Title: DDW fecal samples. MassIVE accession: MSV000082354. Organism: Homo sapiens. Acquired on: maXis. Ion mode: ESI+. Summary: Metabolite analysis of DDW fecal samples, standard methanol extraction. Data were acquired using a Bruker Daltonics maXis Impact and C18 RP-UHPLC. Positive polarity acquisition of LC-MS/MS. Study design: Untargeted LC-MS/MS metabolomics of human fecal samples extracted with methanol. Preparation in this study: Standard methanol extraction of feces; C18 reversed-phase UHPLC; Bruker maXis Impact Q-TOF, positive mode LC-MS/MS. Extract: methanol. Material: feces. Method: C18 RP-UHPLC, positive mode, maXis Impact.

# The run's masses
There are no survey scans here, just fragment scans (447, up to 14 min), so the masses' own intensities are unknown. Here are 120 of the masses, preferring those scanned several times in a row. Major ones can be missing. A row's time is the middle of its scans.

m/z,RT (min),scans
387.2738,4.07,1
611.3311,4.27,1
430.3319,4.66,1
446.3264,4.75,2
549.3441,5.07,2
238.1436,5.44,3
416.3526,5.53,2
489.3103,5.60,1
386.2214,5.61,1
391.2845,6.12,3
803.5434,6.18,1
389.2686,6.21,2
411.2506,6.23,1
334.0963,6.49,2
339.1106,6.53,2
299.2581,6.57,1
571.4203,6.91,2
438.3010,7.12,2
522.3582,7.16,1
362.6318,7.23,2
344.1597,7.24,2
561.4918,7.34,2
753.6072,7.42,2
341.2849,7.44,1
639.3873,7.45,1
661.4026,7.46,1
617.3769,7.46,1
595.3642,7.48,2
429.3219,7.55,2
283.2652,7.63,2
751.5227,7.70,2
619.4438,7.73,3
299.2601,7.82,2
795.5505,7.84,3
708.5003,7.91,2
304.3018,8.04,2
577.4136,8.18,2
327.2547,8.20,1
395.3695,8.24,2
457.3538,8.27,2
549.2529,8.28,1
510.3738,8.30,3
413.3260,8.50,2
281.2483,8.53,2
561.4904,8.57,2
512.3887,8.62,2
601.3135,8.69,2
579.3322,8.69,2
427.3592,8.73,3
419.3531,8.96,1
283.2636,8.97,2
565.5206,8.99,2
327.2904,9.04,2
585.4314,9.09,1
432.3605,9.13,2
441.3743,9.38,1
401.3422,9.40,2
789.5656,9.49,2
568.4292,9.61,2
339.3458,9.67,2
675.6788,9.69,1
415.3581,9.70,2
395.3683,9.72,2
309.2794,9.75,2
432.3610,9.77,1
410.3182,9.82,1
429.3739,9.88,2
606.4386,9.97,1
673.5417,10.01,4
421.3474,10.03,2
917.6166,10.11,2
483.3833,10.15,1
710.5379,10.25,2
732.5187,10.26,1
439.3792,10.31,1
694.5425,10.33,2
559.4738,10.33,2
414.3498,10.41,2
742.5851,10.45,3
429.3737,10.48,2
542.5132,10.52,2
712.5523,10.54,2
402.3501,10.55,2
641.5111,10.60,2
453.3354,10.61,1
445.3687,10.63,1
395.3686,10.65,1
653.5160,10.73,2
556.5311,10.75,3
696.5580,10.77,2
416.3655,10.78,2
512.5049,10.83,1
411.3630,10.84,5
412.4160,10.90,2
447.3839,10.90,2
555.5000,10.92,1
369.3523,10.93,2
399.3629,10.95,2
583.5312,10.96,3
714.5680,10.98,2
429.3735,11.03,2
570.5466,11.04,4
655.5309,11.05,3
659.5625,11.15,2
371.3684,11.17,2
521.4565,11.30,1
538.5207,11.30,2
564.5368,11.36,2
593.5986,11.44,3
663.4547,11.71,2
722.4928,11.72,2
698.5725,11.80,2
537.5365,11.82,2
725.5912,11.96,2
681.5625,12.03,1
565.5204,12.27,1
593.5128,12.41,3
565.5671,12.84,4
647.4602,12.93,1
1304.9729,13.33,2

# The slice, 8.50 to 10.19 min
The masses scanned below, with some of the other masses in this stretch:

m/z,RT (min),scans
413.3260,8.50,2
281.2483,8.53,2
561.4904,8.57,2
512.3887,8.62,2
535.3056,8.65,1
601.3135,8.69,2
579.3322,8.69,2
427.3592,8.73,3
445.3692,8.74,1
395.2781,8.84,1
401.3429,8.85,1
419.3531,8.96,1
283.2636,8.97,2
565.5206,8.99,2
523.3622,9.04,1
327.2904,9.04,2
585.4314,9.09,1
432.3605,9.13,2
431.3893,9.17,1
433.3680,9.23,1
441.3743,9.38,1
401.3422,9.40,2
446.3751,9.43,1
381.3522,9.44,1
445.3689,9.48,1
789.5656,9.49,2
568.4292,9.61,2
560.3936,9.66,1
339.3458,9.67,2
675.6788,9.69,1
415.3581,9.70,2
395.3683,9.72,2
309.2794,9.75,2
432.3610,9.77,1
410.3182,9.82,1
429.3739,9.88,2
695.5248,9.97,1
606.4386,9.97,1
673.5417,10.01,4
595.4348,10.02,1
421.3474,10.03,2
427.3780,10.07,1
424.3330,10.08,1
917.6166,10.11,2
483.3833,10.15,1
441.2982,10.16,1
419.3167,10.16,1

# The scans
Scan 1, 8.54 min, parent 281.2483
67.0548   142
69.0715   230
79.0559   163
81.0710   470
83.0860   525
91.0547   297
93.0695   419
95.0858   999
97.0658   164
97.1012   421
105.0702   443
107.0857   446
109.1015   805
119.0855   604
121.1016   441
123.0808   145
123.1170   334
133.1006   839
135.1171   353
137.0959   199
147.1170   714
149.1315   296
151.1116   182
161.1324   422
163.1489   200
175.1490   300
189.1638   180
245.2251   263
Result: Composition C18H33O2+; not identified further. Estimated probability 1.00. Likely class: Fatty Acyls.
Peak assignments:
67.0548 = C5H7+
81.0710 = C6H9+
83.0860 = C6H11+ (loss of C12H22O2)
91.0547 = C7H7+
93.0695 = C7H9+ (loss of C11H24O2)
95.0858 = C7H11+ (loss of C11H22O2)
97.0658 = C6H9O+ (loss of C12H24O)
97.1012 = C7H13+ (loss of C11H20O2)
105.0702 = C8H9+
107.0857 = C8H11+ (loss of C10H22O2)
109.1015 = C8H13+ (loss of C10H20O2)
119.0855 = C9H11+
121.1016 = C9H13+ (loss of C9H20O2)
123.0808 = C8H11O+ (loss of C10H22O)
123.1170 = C9H15+ (loss of C9H18O2)
133.1006 = C10H13+
135.1171 = C10H15+ (loss of C8H18O2)
137.0959 = C9H13O+ (loss of C9H20O)
147.1170 = C11H15+
149.1315 = C11H17+ (loss of C7H16O2)
151.1116 = C10H15O+ (loss of C8H18O)
163.1489 = C12H19+ (loss of C6H14O2)
245.2251 = C18H29+ (loss of 2 H2O)

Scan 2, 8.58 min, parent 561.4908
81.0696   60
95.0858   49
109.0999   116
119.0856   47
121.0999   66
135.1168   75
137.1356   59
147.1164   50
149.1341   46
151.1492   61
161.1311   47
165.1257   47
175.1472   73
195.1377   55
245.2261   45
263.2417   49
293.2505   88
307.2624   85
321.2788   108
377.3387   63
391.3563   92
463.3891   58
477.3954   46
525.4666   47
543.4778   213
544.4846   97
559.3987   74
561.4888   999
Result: Best ion formula, uncertain: C36H65O4+. Estimated probability 0.80.
Peak assignments:
81.0696 = C6H9+
95.0858 = C7H11+
109.0999 = C8H13+
119.0856 = C9H11+
121.0999 = C9H13+
135.1168 = C10H15+
147.1164 = C11H15+
151.1492 = C11H19+
175.1472 = C13H19+
195.1377 = C12H19O2+
245.2261 = C18H29+
307.2624 = C20H35O2+
321.2788 = C21H37O2+
377.3387 = C25H45O2+ (loss of C11H20O2)
391.3563 = C26H47O2+ (loss of C10H18O2)
477.3954 = C30H53O4+ (loss of C6H12)
525.4666 = C36H61O2+ (loss of 2 H2O)
543.4778 = C36H63O3+ (loss of H2O)
561.4888 = C36H65O4+ (precursor)

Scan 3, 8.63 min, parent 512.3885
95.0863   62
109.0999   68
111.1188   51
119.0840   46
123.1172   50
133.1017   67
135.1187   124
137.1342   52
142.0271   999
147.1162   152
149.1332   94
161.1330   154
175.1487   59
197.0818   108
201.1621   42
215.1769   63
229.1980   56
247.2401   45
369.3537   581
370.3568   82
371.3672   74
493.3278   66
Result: Likely formula C29H54NO4P ([M+H]+, ion C29H55NO4P+). Estimated probability 0.79. Likely class: Steroids and steroid derivatives.
Possible structures for C29H54NO4P [M+H]+ (probability):
16% CC(C)CCCC(C)C1CCC2C3CCC4CC(OP(=O)(O)OCCN)CCC4(C)C3CCC12C (in silico)
84% not listed
Peak assignments:
95.0863 = C7H11+
109.0999 = C8H13+
123.1172 = C9H15+
133.1017 = C10H13+
142.0271 = C2H9NO4P+
147.1162 = C11H15+
149.1332 = C11H17+
161.1330 = C12H17+
175.1487 = C13H19+
247.2401 = C18H31+
369.3537 = C27H45+
371.3672 = C27H47+ (loss of C2H8NO4P)

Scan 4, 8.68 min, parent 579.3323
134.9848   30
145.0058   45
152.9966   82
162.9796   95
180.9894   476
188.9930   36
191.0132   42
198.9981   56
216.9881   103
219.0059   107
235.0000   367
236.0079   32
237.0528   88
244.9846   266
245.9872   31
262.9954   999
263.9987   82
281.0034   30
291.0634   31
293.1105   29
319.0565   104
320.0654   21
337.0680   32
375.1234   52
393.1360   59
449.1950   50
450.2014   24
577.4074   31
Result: Likely formula C28H51O10P ([M+H]+, ion C28H52O10P+). A better scan would help confirm this. Estimated probability 0.79.
Possible structures for C28H51O10P [M+H]+ (probability):
13% CCCCOC(=O)CC(C(=O)OCCCC)P(=O)(OCCCC)C(CC(=O)OCCCC)C(=O)OCCCC (in silico)
87% not listed
Peak assignments:
145.0058 = C5H6O3P+
162.9796 = C4H4O5P+
180.9894 = C4H6O6P+
216.9881 = C7H6O6P+
235.0000 = C7H8O7P+
244.9846 = C8H6O7P+
262.9954 = C8H8O8P+
449.1950 = C20H34O9P+ (loss of C8H18O)

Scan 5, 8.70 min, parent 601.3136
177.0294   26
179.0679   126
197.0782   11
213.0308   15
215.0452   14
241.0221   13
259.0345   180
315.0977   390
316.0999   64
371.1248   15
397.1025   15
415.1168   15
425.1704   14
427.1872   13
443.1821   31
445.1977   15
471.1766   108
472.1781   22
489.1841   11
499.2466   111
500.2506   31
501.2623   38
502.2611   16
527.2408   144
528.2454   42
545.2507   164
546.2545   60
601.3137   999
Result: Appears at about the same time as scan 4, and together they fit one molecule, C28H51O10P, as [M+H]+ there and [M+Na]+ here. So this ion is probably C28H51NaO10P+.
Peak assignments:
177.0294 = C4H11NaO4P+
179.0679 = C8H12NaO3+
443.1821 = C19H33NaO8P+ (loss of C9H18O2)
471.1766 = C20H33NaO9P+ (loss of C8H18O)
527.2408 = C24H41NaO9P+ (loss of C4H10O)
545.2507 = C24H43NaO10P+ (loss of C4H8)
601.3137 = C28H51NaO10P+ (precursor)

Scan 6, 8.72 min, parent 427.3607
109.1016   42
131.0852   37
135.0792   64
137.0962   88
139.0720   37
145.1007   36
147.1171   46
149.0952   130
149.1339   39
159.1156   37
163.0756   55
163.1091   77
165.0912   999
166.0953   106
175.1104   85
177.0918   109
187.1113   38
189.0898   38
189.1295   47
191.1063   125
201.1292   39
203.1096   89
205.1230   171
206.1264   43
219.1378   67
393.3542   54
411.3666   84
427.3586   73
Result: Composition C29H47O2+; not identified further. Estimated probability 0.94. Likely class: Prenol lipids.
Possible structures for C29H46O2 [M+H]+ (probability):
48% CC(C)=CCCC(C)=CCCC(C)CCCC1(C)CCc2c(C)c(O)c(C)c(C)c2O1
52% not listed
Peak assignments:
109.1016 = C8H13+
135.0792 = C9H11O+
137.0962 = C9H13O+
147.1171 = C11H15+
149.0952 = C10H13O+
163.0756 = C10H11O2+
165.0912 = C10H13O2+
175.1104 = C12H15O+
177.0918 = C11H13O2+
191.1063 = C12H15O2+
205.1230 = C13H17O2+
219.1378 = C14H19O2+
427.3586 = C29H47O2+ (precursor)

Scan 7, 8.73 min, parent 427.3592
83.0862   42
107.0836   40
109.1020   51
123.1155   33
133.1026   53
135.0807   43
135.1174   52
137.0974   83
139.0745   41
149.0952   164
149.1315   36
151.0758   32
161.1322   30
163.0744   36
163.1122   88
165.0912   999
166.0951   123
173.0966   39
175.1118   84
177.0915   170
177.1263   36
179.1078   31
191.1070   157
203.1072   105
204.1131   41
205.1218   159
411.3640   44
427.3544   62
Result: Composition C29H47O2+; not identified further. Estimated probability 0.94. Likely class: Prenol lipids.
Possible structures for C29H46O2 [M+H]+ (probability):
48% CC(C)=CCCC(C)=CCCC(C)CCCC1(C)CCc2c(C)c(O)c(C)c(C)c2O1
52% not listed
Peak assignments:
83.0862 = C6H11+
109.1020 = C8H13+
133.1026 = C10H13+
135.0807 = C9H11O+
135.1174 = C10H15+
137.0974 = C9H13O+
139.0745 = C8H11O2+
149.0952 = C10H13O+
163.1122 = C11H15O+
165.0912 = C10H13O2+
175.1118 = C12H15O+
177.0915 = C11H13O2+
191.1070 = C12H15O2+
203.1072 = C13H15O2+
205.1218 = C13H17O2+
427.3544 = C29H47O2+ (precursor)

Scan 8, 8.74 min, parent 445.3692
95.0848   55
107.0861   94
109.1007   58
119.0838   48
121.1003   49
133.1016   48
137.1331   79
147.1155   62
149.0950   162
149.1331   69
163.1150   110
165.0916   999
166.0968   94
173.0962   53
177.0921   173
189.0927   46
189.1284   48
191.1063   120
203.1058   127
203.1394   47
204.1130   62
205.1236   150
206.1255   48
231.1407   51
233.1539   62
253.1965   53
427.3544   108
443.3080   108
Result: Best ion formula, uncertain: C29H49O3+. This ion alone may not settle the call. Estimated probability 0.89.
Peak assignments:
95.0848 = C7H11+
107.0861 = C8H11+
109.1007 = C8H13+
121.1003 = C9H13+
133.1016 = C10H13+
137.1331 = C10H17+
149.0950 = C10H13O+
149.1331 = C11H17+
165.0916 = C10H13O2+
173.0962 = C12H13O+
177.0921 = C11H13O2+
189.0927 = C12H13O2+
189.1284 = C13H17O+
191.1063 = C12H15O2+
203.1058 = C13H15O2+
205.1236 = C13H17O2+
233.1539 = C15H21O2+
427.3544 = C29H47O2+ (loss of H2O)

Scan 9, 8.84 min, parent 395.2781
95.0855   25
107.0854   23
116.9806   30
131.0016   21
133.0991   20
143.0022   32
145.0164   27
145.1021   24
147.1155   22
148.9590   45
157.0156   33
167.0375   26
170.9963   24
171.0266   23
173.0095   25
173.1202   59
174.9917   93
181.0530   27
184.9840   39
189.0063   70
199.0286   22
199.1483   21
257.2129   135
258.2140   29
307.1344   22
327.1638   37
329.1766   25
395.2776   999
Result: Low-mass fragments fit 145.1021 C11H13+, 107.0854 C8H11+, 95.0855 C7H11+.

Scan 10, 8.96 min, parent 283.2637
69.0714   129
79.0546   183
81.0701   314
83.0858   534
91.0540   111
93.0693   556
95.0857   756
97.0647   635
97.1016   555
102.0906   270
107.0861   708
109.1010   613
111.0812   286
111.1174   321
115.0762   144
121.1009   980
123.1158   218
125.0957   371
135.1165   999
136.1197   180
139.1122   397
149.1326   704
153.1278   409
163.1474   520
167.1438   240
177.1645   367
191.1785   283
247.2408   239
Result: Likely formula C18H34O2 ([M+H]+, ion C18H35O2+). Estimated probability 0.85. Likely class: Fatty Acyls.
Peak assignments:
79.0546 = C6H7+
81.0701 = C6H9+
83.0858 = C6H11+
91.0540 = C7H7+
93.0693 = C7H9+
95.0857 = C7H11+ (loss of C11H24O2)
97.0647 = C6H9O+ (loss of C12H26O)
97.1016 = C7H13+ (loss of C11H22O2)
107.0861 = C8H11+
109.1010 = C8H13+ (loss of C10H22O2)
111.0812 = C7H11O+ (loss of C11H24O)
111.1174 = C8H15+ (loss of C10H20O2)
115.0762 = C6H11O2+ (loss of C12H24)
121.1009 = C9H13+
123.1158 = C9H15+ (loss of C9H20O2)
125.0957 = C8H13O+ (loss of C10H22O)
135.1165 = C10H15+
139.1122 = C9H15O+ (loss of C9H20O)
149.1326 = C11H17+
153.1278 = C10H17O+ (loss of C8H18O)
167.1438 = C11H19O+ (loss of C7H16O)
247.2408 = C18H31+ (loss of 2 H2O)

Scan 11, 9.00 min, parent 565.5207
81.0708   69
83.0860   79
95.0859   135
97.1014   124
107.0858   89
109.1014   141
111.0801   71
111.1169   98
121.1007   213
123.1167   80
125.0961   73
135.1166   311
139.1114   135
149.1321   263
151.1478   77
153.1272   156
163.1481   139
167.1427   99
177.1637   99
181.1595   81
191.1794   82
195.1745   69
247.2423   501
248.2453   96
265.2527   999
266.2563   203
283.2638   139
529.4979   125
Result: Appears at about the same time as scan 10, and the two masses fit one molecule, C18H34O2, as [M+H]+ there and [2M+H]+ here. That would make the ion C36H69O4+.
Peak assignments:
81.0708 = C6H9+
83.0860 = C6H11+
95.0859 = C7H11+
97.1014 = C7H13+
107.0858 = C8H11+
109.1014 = C8H13+
111.0801 = C7H11O+
111.1169 = C8H15+
121.1007 = C9H13+
123.1167 = C9H15+
125.0961 = C8H13O+
135.1166 = C10H15+
139.1114 = C9H15O+
149.1321 = C11H17+
151.1478 = C11H19+
153.1272 = C10H17O+
163.1481 = C12H19+
167.1427 = C11H19O+
177.1637 = C13H21+
181.1595 = C12H21O+
191.1794 = C14H23+
195.1745 = C13H23O+
247.2423 = C18H31+
265.2527 = C18H33O+
283.2638 = C18H35O2+
529.4979 = C36H65O2+ (loss of 2 H2O)

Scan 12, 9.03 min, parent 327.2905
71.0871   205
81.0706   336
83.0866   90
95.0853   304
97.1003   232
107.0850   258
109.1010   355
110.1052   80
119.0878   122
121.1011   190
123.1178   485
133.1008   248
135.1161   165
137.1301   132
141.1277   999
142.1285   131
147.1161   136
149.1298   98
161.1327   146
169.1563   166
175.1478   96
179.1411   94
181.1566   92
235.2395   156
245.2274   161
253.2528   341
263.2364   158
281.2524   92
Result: Best ion formula, uncertain: C20H39O3+. A better scan would help confirm this. Estimated probability 0.82.
Peak assignments:
81.0706 = C6H9+
83.0866 = C6H11+
95.0853 = C7H11+
97.1003 = C7H13+
107.0850 = C8H11+
109.1010 = C8H13+
121.1011 = C9H13+
123.1178 = C9H15+
133.1008 = C10H13+
135.1161 = C10H15+
141.1277 = C9H17O+ (loss of C11H22O2)
147.1161 = C11H15+
161.1327 = C12H17+
175.1478 = C13H19+
245.2274 = C18H29+
253.2528 = C17H33O+ (loss of C3H6O2)
263.2364 = C18H31O+

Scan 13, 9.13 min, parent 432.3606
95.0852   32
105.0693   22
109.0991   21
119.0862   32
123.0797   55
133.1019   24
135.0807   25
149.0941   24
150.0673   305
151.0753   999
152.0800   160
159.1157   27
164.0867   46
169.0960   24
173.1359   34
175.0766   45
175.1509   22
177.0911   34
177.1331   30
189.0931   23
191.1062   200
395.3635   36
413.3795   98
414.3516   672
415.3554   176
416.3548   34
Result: Neutral losses: H2O to 414.3516. Tentative formulas, best first: C26H46N3O2+ 0.85. If right, neutral C26H45N3O2, [M+H]+. Assuming C26H46N3O2+: assigned product ions: 414.3516 C26H44N3O+, 191.1062 C12H15O2+, 175.0766 C11H11O2+, 151.0753 C9H11O2+, 150.0673 C7H8N3O+, 123.0797 C8H11O+.

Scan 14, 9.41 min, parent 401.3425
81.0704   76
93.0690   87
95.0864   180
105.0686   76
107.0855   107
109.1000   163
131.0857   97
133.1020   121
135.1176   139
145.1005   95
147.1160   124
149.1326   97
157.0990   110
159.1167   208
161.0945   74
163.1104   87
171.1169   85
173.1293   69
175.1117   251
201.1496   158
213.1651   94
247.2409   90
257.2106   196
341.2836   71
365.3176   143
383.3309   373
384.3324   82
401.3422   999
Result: [M+H]+ of C27H44O2; a weak lead is CC(C)CCCC(C)C1CCC2C3C(=O)C=C4CCCC(O)C4(C)C3CCC12C or something close to it. Estimated probability 0.51. Likely class: Steroids and steroid derivatives.
Peak assignments:
81.0704 = C6H9+
93.0690 = C7H9+
95.0864 = C7H11+
105.0686 = C8H9+
107.0855 = C8H11+
109.1000 = C8H13+
131.0857 = C10H11+
133.1020 = C10H13+
135.1176 = C10H15+
145.1005 = C11H13+
147.1160 = C11H15+
149.1326 = C11H17+
159.1167 = C12H15+
171.1169 = C13H15+
175.1117 = C12H15O+
213.1651 = C16H21+ (loss of C11H24O2)
247.2409 = C18H31+ (loss of C9H14O2)
341.2836 = C24H37O+ (loss of C3H8O)
365.3176 = C27H41+ (loss of 2 H2O)
383.3309 = C27H43O+ (loss of H2O)
401.3422 = C27H45O2+ (precursor)

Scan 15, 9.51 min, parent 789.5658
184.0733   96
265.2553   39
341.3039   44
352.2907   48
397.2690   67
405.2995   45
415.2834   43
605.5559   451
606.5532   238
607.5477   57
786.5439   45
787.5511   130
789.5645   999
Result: Best ion formula, uncertain: C43H82O10P+. Estimated probability 0.66.
Peak assignments:
341.3039 = C21H41O3+
405.2995 = C25H41O4+
605.5559 = C39H73O4+ (loss of C4H9O6P)
789.5645 = C43H82O10P+ (precursor)

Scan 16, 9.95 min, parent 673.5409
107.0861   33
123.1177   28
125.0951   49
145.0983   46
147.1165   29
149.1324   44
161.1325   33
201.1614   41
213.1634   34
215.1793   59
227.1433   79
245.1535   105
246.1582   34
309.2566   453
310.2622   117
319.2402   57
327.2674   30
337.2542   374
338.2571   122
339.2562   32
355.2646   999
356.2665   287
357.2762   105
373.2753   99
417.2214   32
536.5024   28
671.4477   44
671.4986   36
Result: Likely formula C42H72O6 ([M+H]+, ion C42H73O6+). Estimated probability 0.95. Likely class: Steroids and steroid derivatives.
Possible structures for C42H72O6 [M+H]+ (probability):
9% CCCCCCC(O)CCCCCCCCCCC(=O)OC1CCC2(C)C(CCC3C2CC(=O)C2(C)C(C(C)CCC(=O)O)CCC32)C1 (in silico)
7% CCCCCCCCC=CCCCCCCCC(=O)OC1CCC2(C)C(C1)CC(O)C1C2CC(O)C2(C)C(C(C)CCC(=O)O)CCC12
84% not listed
Peak assignments:
125.0951 = C8H13O+
149.1324 = C11H17+
215.1793 = C16H23+
227.1433 = C16H19O+
245.1535 = C16H21O2+
309.2566 = C23H33+
319.2402 = C24H31+
337.2542 = C24H33O+
355.2646 = C24H35O2+
357.2762 = C24H37O2+
373.2753 = C24H37O3+

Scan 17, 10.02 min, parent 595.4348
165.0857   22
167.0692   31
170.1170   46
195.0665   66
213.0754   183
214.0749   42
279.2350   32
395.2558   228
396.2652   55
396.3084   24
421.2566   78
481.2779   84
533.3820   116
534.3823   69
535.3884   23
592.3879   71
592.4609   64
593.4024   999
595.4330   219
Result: Best ion formula, uncertain: C36H60NaO5+. This ion alone may not settle the call. Some main peaks are unassigned, so the spectrum may be mixed.

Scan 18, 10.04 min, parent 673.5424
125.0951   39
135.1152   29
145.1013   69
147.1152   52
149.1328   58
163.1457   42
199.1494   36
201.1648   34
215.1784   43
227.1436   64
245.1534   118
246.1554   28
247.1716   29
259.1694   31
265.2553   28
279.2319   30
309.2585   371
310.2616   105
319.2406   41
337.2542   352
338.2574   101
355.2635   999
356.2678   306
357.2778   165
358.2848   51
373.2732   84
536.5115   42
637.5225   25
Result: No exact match. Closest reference: *OC1CCC2(C)C(C1)CC(O)C1C2CC(O)C2(C)C(C(C)CCC(=O)O)CCC12 with * = one 12:1 acyl chain ([M+H]+ 589.4463), shifted by +84.0939 (+C6H12). Likely C42H72O6, observed as [M+H]+. Treat the relationship as a lead only.
Peak assignments:
145.1013 = C11H13+
199.1494 = C15H19+
201.1648 = C15H21+
215.1784 = C16H23+
227.1436 = C16H19O+
245.1534 = C16H21O2+
259.1694 = C17H23O2+
279.2319 = C18H31O2+
309.2585 = C23H33+
319.2406 = C24H31+
337.2542 = C24H33O+
355.2635 = C24H35O2+
357.2778 = C24H37O2+
373.2732 = C24H37O3+
637.5225 = C42H69O4+ (loss of 2 H2O)

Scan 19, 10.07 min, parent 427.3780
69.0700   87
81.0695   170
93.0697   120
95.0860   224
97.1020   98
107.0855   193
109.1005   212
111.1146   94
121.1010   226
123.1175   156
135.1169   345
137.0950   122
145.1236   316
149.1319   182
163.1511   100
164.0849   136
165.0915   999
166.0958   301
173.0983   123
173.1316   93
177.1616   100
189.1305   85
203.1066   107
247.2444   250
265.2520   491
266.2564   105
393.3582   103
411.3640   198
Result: Tentative formulas, best first: C26H51O4+ 0.57. If right, neutral C26H50O4, [M+H]+. Assuming C26H51O4+: peaks explained: 265.2520 C18H33O+, 173.1316 C13H17+, 165.0915 C10H13O2+, 149.1319 C11H17+, 145.1236 C8H17O2+, 137.0950 C9H13O+, 135.1169 C10H15+, 123.1175 C9H15+, 121.1010 C9H13+, 109.1005 C8H13+, 107.0855 C8H11+, 97.1020 C7H13+, 95.0860 C7H11+, 93.0697 C7H9+, 81.0695 C6H9+, 69.0700 C5H9+.

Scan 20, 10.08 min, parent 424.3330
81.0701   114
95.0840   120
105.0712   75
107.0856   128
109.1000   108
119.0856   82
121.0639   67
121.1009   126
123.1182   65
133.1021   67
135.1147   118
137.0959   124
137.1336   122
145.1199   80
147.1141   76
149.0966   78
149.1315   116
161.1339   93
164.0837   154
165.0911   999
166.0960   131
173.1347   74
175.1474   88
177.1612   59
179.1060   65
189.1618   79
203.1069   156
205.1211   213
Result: Low-mass fragments fit 137.1336 C10H17+, 133.1021 C10H13+, 123.1182 C9H15+, 119.0856 C9H11+, 107.0856 C8H11+, 81.0701 C6H9+.

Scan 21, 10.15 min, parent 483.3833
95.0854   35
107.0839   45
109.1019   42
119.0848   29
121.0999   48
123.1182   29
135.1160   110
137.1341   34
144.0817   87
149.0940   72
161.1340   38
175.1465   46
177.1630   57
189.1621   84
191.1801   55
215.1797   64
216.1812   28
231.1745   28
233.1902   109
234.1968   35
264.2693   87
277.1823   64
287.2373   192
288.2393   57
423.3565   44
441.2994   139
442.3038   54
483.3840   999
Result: Best ion formula, uncertain: C32H51O3+.

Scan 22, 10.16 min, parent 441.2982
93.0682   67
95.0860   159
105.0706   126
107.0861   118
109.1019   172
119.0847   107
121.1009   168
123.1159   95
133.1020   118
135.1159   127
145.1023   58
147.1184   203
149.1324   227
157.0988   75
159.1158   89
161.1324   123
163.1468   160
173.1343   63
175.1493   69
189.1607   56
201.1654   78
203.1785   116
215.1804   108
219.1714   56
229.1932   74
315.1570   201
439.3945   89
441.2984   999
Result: [M+Na]+ of C26H42O4; a weak lead is 2-O-(7-methyloctyl) 1-O-nonyl benzene-1,2-dicarboxylate, CCCCCCCCCOC(=O)c1ccccc1C(=O)OCCCCCCC(C)C or something close to it. Estimated probability 0.51. Likely class: Benzene and substituted derivatives. This ion alone may not settle the call.
Peak assignments:
95.0860 = C7H11+
105.0706 = C8H9+
107.0861 = C8H11+
109.1019 = C8H13+
119.0847 = C9H11+
121.1009 = C9H13+
123.1159 = C9H15+
133.1020 = C10H13+
145.1023 = C11H13+
149.1324 = C11H17+
161.1324 = C12H17+
175.1493 = C13H19+
201.1654 = C15H21+
215.1804 = C16H23+
219.1714 = C13H24NaO+
315.1570 = C17H24NaO4+ (loss of C9H18)
441.2984 = C26H42NaO4+ (precursor)

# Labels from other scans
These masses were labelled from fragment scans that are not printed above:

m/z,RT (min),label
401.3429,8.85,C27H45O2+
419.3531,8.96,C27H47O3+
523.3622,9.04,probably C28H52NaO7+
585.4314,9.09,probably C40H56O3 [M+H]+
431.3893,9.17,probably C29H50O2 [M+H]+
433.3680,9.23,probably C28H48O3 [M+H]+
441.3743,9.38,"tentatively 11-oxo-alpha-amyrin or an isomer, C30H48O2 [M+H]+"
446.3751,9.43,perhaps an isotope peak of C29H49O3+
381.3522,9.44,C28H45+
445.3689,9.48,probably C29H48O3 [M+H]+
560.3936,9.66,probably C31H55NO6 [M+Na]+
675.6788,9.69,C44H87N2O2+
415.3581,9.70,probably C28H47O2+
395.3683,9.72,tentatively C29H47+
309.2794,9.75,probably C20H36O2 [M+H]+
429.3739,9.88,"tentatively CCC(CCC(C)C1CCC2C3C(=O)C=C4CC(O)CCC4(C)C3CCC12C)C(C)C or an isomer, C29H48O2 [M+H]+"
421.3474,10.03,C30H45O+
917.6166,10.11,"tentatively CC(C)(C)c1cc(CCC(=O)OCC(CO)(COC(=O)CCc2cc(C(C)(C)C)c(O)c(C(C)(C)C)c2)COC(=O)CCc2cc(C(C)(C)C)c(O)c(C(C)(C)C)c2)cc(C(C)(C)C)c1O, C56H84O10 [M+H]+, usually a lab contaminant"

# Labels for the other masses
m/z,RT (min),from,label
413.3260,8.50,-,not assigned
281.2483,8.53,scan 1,C18H33O2+
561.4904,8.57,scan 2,tentatively C36H65O4+
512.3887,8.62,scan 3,probably C29H54NO4P [M+H]+
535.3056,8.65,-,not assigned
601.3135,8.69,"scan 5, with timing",probably [M+Na]+ of the molecule that gives 579.3322 (C28H51O10P)
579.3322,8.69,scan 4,probably C28H51O10P [M+H]+
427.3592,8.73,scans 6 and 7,C29H47O2+
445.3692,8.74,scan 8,tentatively C29H49O3+
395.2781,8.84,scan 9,not assigned
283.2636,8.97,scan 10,probably C18H34O2 [M+H]+
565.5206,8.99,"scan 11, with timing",probably [2M+H]+ of the molecule that gives 283.2636 (C18H34O2)
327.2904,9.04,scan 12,tentatively C20H39O3+
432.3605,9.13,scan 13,not assigned
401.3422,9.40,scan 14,"tentatively CC(C)CCCC(C)C1CCC2C3C(=O)C=C4CCCC(O)C4(C)C3CCC12C or an isomer, C27H44O2 [M+H]+"
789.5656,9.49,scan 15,tentatively C43H82O10P+
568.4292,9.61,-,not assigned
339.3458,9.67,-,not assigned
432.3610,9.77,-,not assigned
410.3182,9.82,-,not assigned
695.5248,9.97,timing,probably [M+Na]+ of the molecule that gives 673.5417 (C42H72O6)
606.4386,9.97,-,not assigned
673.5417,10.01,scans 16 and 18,probably C42H72O6 [M+H]+
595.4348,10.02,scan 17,tentatively C36H60NaO5+ (the spectrum may be mixed)
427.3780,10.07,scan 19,not assigned
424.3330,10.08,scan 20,not assigned
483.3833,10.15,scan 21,tentatively C32H51O3+
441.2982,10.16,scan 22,"tentatively 2-O-(7-methyloctyl) 1-O-nonyl benzene-1,2-dicarboxylate or an isomer, C26H42O4 [M+Na]+, usually a lab contaminant"
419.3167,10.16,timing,"probably [M+H]+ of the molecule that gives 441.2982 (C26H42O4), usually a lab contaminant"

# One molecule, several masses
- At 8.69 min, 2 masses probably come from one molecule, C28H51O10P: 579.3322 [M+H]+ and 601.3135 [M+Na]+.
- At 8.97 min, 2 masses probably come from one molecule, C18H34O2: 283.2636 [M+H]+ and 565.5206 [2M+H]+.
- At 10.01 min, 2 masses probably come from one molecule, C42H72O6: 673.5417 [M+H]+ and 695.5248 [M+Na]+.
- At 10.16 min, 2 masses probably come from one molecule, tentatively 2-O-(7-methyloctyl) 1-O-nonyl benzene-1,2-dicarboxylate or an isomer (C26H42O4), usually a lab contaminant: 441.2982 [M+Na]+ and 419.3167 [M+H]+.